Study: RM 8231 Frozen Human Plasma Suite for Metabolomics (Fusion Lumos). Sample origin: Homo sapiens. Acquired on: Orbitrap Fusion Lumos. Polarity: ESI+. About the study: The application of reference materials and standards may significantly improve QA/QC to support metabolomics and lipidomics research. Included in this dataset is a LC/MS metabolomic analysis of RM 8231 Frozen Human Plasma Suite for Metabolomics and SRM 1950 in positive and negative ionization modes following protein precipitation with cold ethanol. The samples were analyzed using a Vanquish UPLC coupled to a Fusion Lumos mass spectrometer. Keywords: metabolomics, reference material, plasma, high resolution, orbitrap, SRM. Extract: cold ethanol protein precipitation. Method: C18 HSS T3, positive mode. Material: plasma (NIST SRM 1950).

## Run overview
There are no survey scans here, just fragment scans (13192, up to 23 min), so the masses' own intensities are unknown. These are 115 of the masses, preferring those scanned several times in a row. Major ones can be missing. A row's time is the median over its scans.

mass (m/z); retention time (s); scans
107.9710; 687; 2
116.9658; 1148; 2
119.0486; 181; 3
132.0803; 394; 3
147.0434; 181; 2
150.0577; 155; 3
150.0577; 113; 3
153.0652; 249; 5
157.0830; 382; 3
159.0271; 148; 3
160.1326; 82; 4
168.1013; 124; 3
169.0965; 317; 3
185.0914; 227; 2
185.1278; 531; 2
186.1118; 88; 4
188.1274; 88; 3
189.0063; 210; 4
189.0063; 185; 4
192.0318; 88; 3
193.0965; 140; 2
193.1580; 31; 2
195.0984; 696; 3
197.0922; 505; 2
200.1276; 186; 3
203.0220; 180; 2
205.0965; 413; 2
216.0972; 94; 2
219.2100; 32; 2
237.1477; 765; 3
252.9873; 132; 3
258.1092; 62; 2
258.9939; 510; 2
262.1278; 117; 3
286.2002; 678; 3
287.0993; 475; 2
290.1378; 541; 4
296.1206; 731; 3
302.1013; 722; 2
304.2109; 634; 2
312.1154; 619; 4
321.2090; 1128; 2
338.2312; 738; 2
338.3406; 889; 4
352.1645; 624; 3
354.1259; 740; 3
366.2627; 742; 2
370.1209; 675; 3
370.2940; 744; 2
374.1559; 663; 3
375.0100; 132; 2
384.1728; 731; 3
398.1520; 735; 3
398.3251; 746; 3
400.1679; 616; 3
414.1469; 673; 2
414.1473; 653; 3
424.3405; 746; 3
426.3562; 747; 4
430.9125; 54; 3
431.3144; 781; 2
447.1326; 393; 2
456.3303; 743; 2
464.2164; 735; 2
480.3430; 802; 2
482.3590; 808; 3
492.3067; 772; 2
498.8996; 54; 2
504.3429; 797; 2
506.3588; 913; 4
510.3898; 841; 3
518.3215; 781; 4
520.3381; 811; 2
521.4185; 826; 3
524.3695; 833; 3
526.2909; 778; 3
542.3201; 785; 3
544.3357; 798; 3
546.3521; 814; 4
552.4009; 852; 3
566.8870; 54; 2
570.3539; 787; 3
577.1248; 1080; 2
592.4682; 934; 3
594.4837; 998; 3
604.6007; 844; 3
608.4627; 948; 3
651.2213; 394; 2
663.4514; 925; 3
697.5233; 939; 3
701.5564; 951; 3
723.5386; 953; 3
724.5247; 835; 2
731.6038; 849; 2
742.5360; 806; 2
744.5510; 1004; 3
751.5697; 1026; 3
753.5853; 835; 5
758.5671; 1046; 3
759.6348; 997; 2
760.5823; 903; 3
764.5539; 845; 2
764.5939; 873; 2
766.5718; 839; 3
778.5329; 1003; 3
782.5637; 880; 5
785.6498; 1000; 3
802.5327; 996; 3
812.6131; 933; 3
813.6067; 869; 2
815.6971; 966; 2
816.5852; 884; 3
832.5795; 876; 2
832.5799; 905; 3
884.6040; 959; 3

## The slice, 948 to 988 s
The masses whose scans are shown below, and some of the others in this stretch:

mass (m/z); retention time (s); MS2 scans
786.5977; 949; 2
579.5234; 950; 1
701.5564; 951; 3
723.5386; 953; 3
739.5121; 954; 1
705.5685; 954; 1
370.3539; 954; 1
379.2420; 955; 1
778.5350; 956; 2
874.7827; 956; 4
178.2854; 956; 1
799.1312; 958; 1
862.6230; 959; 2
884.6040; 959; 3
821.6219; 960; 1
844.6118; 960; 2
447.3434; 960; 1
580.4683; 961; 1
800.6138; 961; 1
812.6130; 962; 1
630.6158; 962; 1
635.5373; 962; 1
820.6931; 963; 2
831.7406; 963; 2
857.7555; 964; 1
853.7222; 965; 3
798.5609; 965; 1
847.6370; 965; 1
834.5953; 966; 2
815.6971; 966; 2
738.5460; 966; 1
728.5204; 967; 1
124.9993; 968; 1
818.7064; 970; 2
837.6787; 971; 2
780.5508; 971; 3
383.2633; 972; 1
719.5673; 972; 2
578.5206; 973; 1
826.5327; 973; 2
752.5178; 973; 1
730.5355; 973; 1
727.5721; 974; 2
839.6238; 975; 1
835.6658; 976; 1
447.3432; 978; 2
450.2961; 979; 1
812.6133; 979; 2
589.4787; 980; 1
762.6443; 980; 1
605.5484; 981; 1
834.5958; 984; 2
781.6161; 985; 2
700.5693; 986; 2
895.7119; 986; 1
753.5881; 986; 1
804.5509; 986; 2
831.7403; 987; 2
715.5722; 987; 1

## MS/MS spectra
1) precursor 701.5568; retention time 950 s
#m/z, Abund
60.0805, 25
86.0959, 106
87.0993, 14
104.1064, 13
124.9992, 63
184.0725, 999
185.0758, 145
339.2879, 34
[M+H]+ of SM 34:2;O2, C39H77N2O6P (rule-based lipid annotation). Sum composition; the individual chains are not resolved.
Assigned peaks: 86.0959 = C5H12N+ | 124.9992 = C2H6O4P+ | 184.0725 = C5H15NO4P+

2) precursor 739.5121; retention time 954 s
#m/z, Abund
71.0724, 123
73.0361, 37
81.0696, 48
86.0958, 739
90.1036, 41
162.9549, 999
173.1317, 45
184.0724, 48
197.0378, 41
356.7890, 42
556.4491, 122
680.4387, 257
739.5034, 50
Appears at about the same time as scan 1, and the two masses fit one molecule, C39H77N2O6P, as [M+H]+ there and [M+K]+ here. Probably SM 34:2;O2, C39H77N2O6P, as [M+K]+. This ion alone may not settle the call. (p = 0.77).
Assigned peaks: 81.0696 = C6H9+ | 86.0958 = C5H12N+ | 162.9549 = C2H5KO4P+ | 173.1317 = C13H17+ | 680.4387 = C36H68KNO6P+ | 739.5034 = C39H77KN2O6P+ (precursor)

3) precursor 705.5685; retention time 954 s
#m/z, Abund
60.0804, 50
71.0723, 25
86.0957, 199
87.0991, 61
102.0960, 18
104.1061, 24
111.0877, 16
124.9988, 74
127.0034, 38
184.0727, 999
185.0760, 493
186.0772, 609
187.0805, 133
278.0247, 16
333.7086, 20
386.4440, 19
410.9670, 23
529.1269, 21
By mass alone: 86.0957 C5H12N+, 60.0804 C3H10N+.

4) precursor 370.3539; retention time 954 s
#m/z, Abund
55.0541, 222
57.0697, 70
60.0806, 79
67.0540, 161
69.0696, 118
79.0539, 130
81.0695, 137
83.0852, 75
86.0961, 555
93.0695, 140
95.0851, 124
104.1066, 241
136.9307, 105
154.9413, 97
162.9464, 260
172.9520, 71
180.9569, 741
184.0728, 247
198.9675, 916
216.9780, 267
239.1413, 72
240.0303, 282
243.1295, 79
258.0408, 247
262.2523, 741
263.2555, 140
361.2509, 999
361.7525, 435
By mass alone: 104.1066 C5H14NO+, 95.0851 C7H11+, 93.0695 C7H9+, 86.0961 C5H12N+, 83.0852 C6H11+, 81.0695 C6H9+, 79.0539 C6H7+, 69.0696 C5H9+, 67.0540 C5H7+, 60.0806 C3H10N+, 57.0697 C4H9+, 55.0541 C4H7+. Commonly read as 104.1066 (choline), though other structures fit.

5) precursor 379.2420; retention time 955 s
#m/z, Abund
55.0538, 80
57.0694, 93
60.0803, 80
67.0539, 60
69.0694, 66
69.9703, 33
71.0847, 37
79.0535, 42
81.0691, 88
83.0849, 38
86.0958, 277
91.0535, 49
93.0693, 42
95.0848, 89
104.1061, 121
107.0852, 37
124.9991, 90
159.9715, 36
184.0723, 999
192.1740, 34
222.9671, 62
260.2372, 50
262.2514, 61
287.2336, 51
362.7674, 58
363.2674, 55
By mass alone: 104.1061 C5H14NO+, 95.0848 C7H11+, 86.0958 C5H12N+, 81.0691 C6H9+, 69.0694 C5H9+, 67.0539 C5H7+, 60.0803 C3H10N+, 57.0694 C4H9+, 55.0538 C4H7+.

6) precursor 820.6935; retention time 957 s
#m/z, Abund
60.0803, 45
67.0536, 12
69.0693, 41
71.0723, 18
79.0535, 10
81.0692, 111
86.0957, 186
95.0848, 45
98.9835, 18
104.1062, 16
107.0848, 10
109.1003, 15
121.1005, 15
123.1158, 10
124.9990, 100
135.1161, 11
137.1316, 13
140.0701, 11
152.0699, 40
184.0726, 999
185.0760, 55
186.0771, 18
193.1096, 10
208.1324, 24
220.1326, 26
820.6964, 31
By mass alone: 86.0957 C5H12N+, 81.0692 C6H9+.

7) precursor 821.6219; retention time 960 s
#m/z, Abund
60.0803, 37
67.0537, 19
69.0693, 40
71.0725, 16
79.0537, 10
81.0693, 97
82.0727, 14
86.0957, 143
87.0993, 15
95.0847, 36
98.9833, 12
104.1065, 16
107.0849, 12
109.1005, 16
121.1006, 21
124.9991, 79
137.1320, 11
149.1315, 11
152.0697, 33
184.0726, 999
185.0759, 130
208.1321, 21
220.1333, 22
Probably PC O-40:6, C48H86NO7P, as [M+H]+. The selected precursor is its M+1 isotope peak. (p = 0.79)

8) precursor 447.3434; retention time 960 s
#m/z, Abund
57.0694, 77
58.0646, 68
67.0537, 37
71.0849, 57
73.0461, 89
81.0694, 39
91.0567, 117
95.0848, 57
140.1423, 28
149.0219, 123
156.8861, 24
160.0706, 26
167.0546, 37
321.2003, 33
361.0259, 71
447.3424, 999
Ion formula C26H48NaO4+; adduct and structure open.

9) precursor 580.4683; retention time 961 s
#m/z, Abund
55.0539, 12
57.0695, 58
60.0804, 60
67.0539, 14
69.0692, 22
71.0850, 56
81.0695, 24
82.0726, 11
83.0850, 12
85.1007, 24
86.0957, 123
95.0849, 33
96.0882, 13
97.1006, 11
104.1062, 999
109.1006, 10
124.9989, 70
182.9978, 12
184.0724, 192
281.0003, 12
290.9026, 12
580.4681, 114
Likely formula C31H66NO6P ([M+H]+, ion C31H67NO6P+). (p = 0.97). Likely class: Glycerophospholipids.
Assigned peaks: 57.0695 = C4H9+ | 60.0804 = C3H10N+ | 71.0850 = C5H11+ | 86.0957 = C5H12N+ | 104.1062 = C5H14NO+ | 124.9989 = C2H6O4P+ | 184.0724 = C5H15NO4P+ | 580.4681 = C31H67NO6P+ (precursor)

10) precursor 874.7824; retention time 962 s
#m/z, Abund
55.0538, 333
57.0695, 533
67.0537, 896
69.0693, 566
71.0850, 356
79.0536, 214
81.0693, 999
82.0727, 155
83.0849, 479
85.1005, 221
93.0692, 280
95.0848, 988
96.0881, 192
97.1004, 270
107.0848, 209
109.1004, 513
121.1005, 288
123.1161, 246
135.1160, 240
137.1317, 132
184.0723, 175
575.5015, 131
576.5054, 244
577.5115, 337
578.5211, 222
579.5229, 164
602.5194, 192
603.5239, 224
Best ion formula, uncertain: C55H104NO6+.
Assigned peaks: 55.0538 = C4H7+ | 57.0695 = C4H9+ | 67.0537 = C5H7+ | 69.0693 = C5H9+ | 71.0850 = C5H11+ | 79.0536 = C6H7+ | 81.0693 = C6H9+ | 83.0849 = C6H11+ | 85.1005 = C6H13+ | 93.0692 = C7H9+ | 95.0848 = C7H11+ | 97.1004 = C7H13+ | 107.0848 = C8H11+ | 109.1004 = C8H13+ | 121.1005 = C9H13+ | 123.1161 = C9H15+ | 135.1160 = C10H15+ | 137.1317 = C10H17+ | 576.5054 = C37H68O4+•

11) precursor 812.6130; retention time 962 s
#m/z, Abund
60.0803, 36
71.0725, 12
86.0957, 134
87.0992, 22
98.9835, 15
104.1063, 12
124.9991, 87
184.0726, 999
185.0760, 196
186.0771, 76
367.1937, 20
phosphatidylcholine; PC 38:3; C46H86NO8P; [M+H]+.
Assigned peaks: 86.0957 = C5H12N+ | 124.9991 = C2H6O4P+ | 184.0726 = C5H15NO4P+

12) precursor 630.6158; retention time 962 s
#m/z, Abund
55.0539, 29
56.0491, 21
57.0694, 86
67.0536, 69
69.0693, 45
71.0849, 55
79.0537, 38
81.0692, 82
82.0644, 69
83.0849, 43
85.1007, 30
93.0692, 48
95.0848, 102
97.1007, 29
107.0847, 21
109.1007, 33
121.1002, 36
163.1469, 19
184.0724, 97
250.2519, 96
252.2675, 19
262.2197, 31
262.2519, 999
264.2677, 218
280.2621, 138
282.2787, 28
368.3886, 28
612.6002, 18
Probably Cer 42:2;O2, C42H81NO3, as [M+H-H2O]+. (p = 0.71).
Assigned peaks: 57.0694 = C4H9+ | 67.0536 = C5H7+ | 69.0693 = C5H9+ | 71.0849 = C5H11+ | 81.0692 = C6H9+ | 82.0644 = C5H8N+ | 83.0849 = C6H11+ | 93.0692 = C7H9+ | 95.0848 = C7H11+ | 250.2519 = C17H32N+ | 262.2519 = C18H32N+ | 264.2677 = C18H34N+ | 280.2621 = C18H34NO+

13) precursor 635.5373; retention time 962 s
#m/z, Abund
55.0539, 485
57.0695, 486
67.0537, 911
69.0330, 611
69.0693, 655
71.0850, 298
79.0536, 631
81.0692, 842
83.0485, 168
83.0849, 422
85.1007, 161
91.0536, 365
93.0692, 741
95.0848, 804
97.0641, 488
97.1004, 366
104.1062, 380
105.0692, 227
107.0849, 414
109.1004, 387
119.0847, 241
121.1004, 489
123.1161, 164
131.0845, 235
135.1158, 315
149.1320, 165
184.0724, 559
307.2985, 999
By mass alone: 149.1320 C11H17+, 135.1158 C10H15+, 131.0845 C10H11+, 123.1161 C9H15+, 121.1004 C9H13+, 119.0847 C9H11+, 109.1004 C8H13+, 107.0849 C8H11+, 105.0692 C8H9+, 104.1062 C5H14NO+, 97.1004 C7H13+, 97.0641 C6H9O+, 95.0848 C7H11+, 93.0692 C7H9+, 91.0536 C7H7+, 85.1007 C6H13+, 83.0849 C6H11+, 83.0485 C5H7O+, 81.0692 C6H9+, 79.0536 C6H7+, 71.0850 C5H11+, 69.0693 C5H9+, 69.0330 C4H5O+, 67.0537 C5H7+, 57.0695 C4H9+, 55.0539 C4H7+. Commonly read as 104.1062 (choline), 91.0536 (benzyl or tropylium), though other structures fit.

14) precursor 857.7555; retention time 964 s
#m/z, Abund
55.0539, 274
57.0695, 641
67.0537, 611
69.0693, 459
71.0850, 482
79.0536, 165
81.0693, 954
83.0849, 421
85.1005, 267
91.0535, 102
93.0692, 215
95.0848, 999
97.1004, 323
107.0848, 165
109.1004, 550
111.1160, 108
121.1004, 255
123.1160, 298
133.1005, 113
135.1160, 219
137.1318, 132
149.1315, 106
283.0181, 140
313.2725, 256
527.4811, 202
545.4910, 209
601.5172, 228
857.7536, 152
Likely formula C55H100O6 ([M+H]+, ion C55H101O6+). (p = 0.82).
Assigned peaks: 55.0539 = C4H7+ | 57.0695 = C4H9+ | 67.0537 = C5H7+ | 69.0693 = C5H9+ | 71.0850 = C5H11+ | 79.0536 = C6H7+ | 81.0693 = C6H9+ | 83.0849 = C6H11+ | 85.1005 = C6H13+ | 91.0535 = C7H7+ | 93.0692 = C7H9+ | 95.0848 = C7H11+ | 97.1004 = C7H13+ | 107.0848 = C8H11+ | 109.1004 = C8H13+ | 111.1160 = C8H15+ | 121.1004 = C9H13+ | 123.1160 = C9H15+ | 133.1005 = C10H13+ | 135.1160 = C10H15+ | 137.1318 = C10H17+ | 149.1315 = C11H17+ | 313.2725 = C19H37O3+ | 545.4910 = C36H65O3+ | 857.7536 = C55H101O6+ (precursor)

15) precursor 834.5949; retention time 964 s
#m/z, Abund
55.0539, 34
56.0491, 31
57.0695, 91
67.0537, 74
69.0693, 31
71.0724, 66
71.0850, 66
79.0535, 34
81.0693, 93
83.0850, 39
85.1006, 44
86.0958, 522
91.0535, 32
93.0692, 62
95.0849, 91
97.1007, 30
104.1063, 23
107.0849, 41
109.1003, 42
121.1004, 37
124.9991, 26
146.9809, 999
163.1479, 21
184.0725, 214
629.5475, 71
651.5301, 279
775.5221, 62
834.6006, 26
Appears at about the same time as scan 11, and the two masses fit one molecule, C46H86NO8P, as [M+H]+ there and [M+Na]+ here. So this ion is probably C46H86NNaO8P+.
Assigned peaks: 57.0695 = C4H9+ | 67.0537 = C5H7+ | 71.0850 = C5H11+ | 81.0693 = C6H9+ | 85.1006 = C6H13+ | 86.0958 = C5H12N+ | 93.0692 = C7H9+ | 95.0849 = C7H11+ | 107.0849 = C8H11+ | 109.1003 = C8H13+ | 146.9809 = C2H5NaO4P+ | 629.5475 = C41H73O4+ | 775.5221 = C43H77NaO8P+ | 834.6006 = C46H86NNaO8P+ (precursor)

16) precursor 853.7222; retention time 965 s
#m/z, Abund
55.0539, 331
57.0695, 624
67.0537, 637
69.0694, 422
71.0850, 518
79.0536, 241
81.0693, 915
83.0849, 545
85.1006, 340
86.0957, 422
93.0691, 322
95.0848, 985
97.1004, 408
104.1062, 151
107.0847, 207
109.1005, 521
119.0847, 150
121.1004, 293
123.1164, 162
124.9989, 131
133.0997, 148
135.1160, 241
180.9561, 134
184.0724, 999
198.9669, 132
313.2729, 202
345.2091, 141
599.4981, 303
By mass alone: 135.1160 C10H15+, 123.1164 C9H15+, 121.1004 C9H13+, 119.0847 C9H11+, 109.1005 C8H13+, 107.0847 C8H11+, 104.1062 C5H14NO+, 97.1004 C7H13+, 95.0848 C7H11+, 93.0691 C7H9+, 86.0957 C5H12N+, 85.1006 C6H13+, 83.0849 C6H11+, 81.0693 C6H9+, 79.0536 C6H7+, 71.0850 C5H11+, 69.0694 C5H9+, 67.0537 C5H7+, 57.0695 C4H9+, 55.0539 C4H7+. Commonly read as 104.1062 (choline), though other structures fit.

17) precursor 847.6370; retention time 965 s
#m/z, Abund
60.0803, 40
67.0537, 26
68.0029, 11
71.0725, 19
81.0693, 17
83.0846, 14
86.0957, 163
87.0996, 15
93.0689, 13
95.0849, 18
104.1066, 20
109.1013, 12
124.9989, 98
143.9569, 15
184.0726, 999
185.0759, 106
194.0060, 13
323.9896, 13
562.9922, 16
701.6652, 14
A weak lead: PC O-42:7, C50H88NO7P, [M+H]+. The selected precursor is its M+1 isotope peak. (p = 0.68)

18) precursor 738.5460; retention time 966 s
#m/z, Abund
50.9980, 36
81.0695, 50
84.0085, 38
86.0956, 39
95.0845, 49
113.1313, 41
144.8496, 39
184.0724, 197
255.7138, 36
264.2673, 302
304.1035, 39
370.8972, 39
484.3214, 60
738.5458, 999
By mass alone: 113.1313 C8H17+, 95.0845 C7H11+, 86.0956 C5H12N+, 81.0695 C6H9+.

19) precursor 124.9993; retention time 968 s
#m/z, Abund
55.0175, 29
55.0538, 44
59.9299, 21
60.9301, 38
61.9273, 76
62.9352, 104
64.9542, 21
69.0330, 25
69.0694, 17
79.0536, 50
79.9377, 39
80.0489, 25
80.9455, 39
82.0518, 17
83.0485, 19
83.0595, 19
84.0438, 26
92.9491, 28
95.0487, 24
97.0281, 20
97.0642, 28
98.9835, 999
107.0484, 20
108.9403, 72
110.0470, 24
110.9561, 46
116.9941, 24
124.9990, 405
Best ion formula, uncertain: C2H6O4P+. Possibly formed in the source. (p = 0.90).
Assigned peaks: 98.9835 = H4O4P+ | 124.9990 = C2H6O4P+ (precursor)

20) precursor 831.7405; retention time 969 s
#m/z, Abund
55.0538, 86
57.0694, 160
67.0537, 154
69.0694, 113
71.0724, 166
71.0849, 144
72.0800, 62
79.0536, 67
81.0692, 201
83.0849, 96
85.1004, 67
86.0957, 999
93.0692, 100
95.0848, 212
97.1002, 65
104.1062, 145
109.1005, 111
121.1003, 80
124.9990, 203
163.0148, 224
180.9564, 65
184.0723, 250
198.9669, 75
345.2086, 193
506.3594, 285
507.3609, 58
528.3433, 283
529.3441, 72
By mass alone: 121.1003 C9H13+, 109.1005 C8H13+, 104.1062 C5H14NO+, 97.1002 C7H13+, 95.0848 C7H11+, 93.0692 C7H9+, 86.0957 C5H12N+, 85.1004 C6H13+, 83.0849 C6H11+, 81.0692 C6H9+, 79.0536 C6H7+, 72.0800 C4H10N+, 71.0849 C5H11+, 69.0694 C5H9+, 67.0537 C5H7+, 57.0694 C4H9+, 55.0538 C4H7+.

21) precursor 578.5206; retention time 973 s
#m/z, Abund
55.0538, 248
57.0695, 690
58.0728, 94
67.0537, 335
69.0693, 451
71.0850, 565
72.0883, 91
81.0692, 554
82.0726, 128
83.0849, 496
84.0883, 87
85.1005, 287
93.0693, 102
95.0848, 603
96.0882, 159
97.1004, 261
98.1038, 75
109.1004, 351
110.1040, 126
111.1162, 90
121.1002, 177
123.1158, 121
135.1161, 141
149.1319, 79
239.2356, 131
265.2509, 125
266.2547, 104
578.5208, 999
Best ion formula, uncertain: C37H69O4+.

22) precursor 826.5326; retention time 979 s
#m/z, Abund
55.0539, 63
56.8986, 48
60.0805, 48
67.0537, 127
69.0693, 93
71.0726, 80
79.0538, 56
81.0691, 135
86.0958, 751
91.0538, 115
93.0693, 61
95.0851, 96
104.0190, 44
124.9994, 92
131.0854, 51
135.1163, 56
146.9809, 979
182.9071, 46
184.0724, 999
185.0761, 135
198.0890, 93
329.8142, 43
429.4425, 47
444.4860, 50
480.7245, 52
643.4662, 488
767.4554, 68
Best ion formula, uncertain: C46H78NNaO8P+. (p = 0.84). Likely class: Glycerophospholipids.
Assigned peaks: 55.0539 = C4H7+ | 60.0805 = C3H10N+ | 67.0537 = C5H7+ | 69.0693 = C5H9+ | 79.0538 = C6H7+ | 81.0691 = C6H9+ | 86.0958 = C5H12N+ | 91.0538 = C7H7+ | 93.0693 = C7H9+ | 95.0851 = C7H11+ | 131.0854 = C10H11+ | 135.1163 = C10H15+ | 146.9809 = C2H5NaO4P+ | 198.0890 = C13H12NO+ | 429.4425 = C31H57+ | 767.4554 = C43H69NaO8P+

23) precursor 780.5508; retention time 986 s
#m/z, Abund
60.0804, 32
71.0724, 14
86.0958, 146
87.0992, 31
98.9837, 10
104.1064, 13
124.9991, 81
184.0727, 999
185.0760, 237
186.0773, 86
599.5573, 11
phosphatidylcholine; PC 36:5; C44H78NO8P; [M+H]+. Only the total of carbons and double bonds is known.
Assigned peaks: 86.0958 = C5H12N+ | 124.9991 = C2H6O4P+ | 184.0727 = C5H15NO4P+

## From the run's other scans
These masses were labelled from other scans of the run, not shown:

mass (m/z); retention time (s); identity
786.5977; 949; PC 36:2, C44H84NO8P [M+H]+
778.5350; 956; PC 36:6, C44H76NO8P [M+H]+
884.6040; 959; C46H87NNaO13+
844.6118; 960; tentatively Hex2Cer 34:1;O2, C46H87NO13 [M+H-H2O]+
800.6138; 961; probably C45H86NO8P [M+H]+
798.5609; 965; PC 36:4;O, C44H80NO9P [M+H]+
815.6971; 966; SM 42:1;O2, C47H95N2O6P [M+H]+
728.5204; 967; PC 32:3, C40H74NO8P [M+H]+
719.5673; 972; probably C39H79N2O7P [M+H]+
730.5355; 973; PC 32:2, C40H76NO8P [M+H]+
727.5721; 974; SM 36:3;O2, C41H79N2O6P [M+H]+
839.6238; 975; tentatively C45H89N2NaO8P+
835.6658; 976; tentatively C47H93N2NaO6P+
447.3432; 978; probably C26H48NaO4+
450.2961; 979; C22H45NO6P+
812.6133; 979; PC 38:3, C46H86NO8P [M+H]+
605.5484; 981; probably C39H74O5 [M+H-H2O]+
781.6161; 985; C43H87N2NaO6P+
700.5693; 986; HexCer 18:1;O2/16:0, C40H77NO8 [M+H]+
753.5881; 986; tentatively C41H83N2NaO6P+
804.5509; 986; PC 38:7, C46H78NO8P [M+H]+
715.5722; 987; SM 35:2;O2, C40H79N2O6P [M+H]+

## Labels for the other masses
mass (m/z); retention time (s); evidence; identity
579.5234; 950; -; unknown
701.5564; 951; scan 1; SM 34:2;O2, C39H77N2O6P [M+H]+
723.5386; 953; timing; probably [M+Na]+ of the molecule that gives 701.5564 (SM 34:2;O2)
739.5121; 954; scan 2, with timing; probably [M+K]+ of the molecule that gives 701.5564 (SM 34:2;O2)
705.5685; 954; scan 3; unknown
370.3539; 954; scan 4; unknown
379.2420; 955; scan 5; unknown
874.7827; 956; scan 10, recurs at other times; tentatively C55H104NO6+ (perhaps background, or a peak's tail)
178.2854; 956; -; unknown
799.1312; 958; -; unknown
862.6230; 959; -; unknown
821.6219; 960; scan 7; perhaps an isotope peak of C48H87NO7P+
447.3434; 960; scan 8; probably C26H48NaO4+
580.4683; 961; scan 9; probably C31H66NO6P [M+H]+
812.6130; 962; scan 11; PC 38:3, C46H86NO8P [M+H]+
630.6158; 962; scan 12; likely Cer 42:2;O2, C42H81NO3 [M+H-H2O]+
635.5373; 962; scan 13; unknown
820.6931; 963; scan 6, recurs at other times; unknown (perhaps background, or a peak's tail)
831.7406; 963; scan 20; unknown
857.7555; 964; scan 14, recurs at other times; probably C55H100O6 [M+H]+ (perhaps background, or a peak's tail)
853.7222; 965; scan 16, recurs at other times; unknown (perhaps background, or a peak's tail)
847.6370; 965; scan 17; perhaps an isotope peak of C50H89NO7P+
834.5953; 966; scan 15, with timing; probably [M+Na]+ of the molecule that gives 812.6130 (PC 38:3)
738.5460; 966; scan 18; unknown
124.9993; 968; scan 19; tentatively C2H6O4P+
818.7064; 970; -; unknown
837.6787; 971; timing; probably [M+Na]+ of the molecule that gives 815.6971 (SM 42:1;O2)
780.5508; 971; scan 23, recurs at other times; PC 36:5, C44H78NO8P [M+H]+ (perhaps background, or a peak's tail)
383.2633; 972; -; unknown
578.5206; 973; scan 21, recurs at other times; perhaps an isotope peak of C37H69O4+ (perhaps background, or a peak's tail)
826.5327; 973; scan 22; tentatively C46H78NNaO8P+
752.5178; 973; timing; probably [M+Na]+ of the molecule that gives 730.5355 (PC 32:2)
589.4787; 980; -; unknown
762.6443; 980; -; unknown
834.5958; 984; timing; probably [M+Na]+ of the molecule that gives 812.6133 (PC 38:3)
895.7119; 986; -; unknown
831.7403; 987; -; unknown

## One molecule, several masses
- At 951 s, 3 masses probably come from one molecule, SM 34:2;O2 (C39H77N2O6P): 701.5564 [M+H]+, 723.5386 [M+Na]+ and 739.5121 [M+K]+.
- At 962 s, 2 masses probably come from one molecule, PC 38:3 (C46H86NO8P): 812.6130 [M+H]+ and 834.5953 [M+Na]+.
- At 966 s, 2 masses probably come from one molecule, SM 42:1;O2 (C47H95N2O6P): 815.6971 [M+H]+ and 837.6787 [M+Na]+.
- At 973 s, 2 masses probably come from one molecule, PC 32:2 (C40H76NO8P): 730.5355 [M+H]+ and 752.5178 [M+Na]+.
- At 979 s, 2 masses probably come from one molecule, PC 38:3 (C46H86NO8P): 812.6133 [M+H]+ and 834.5958 [M+Na]+.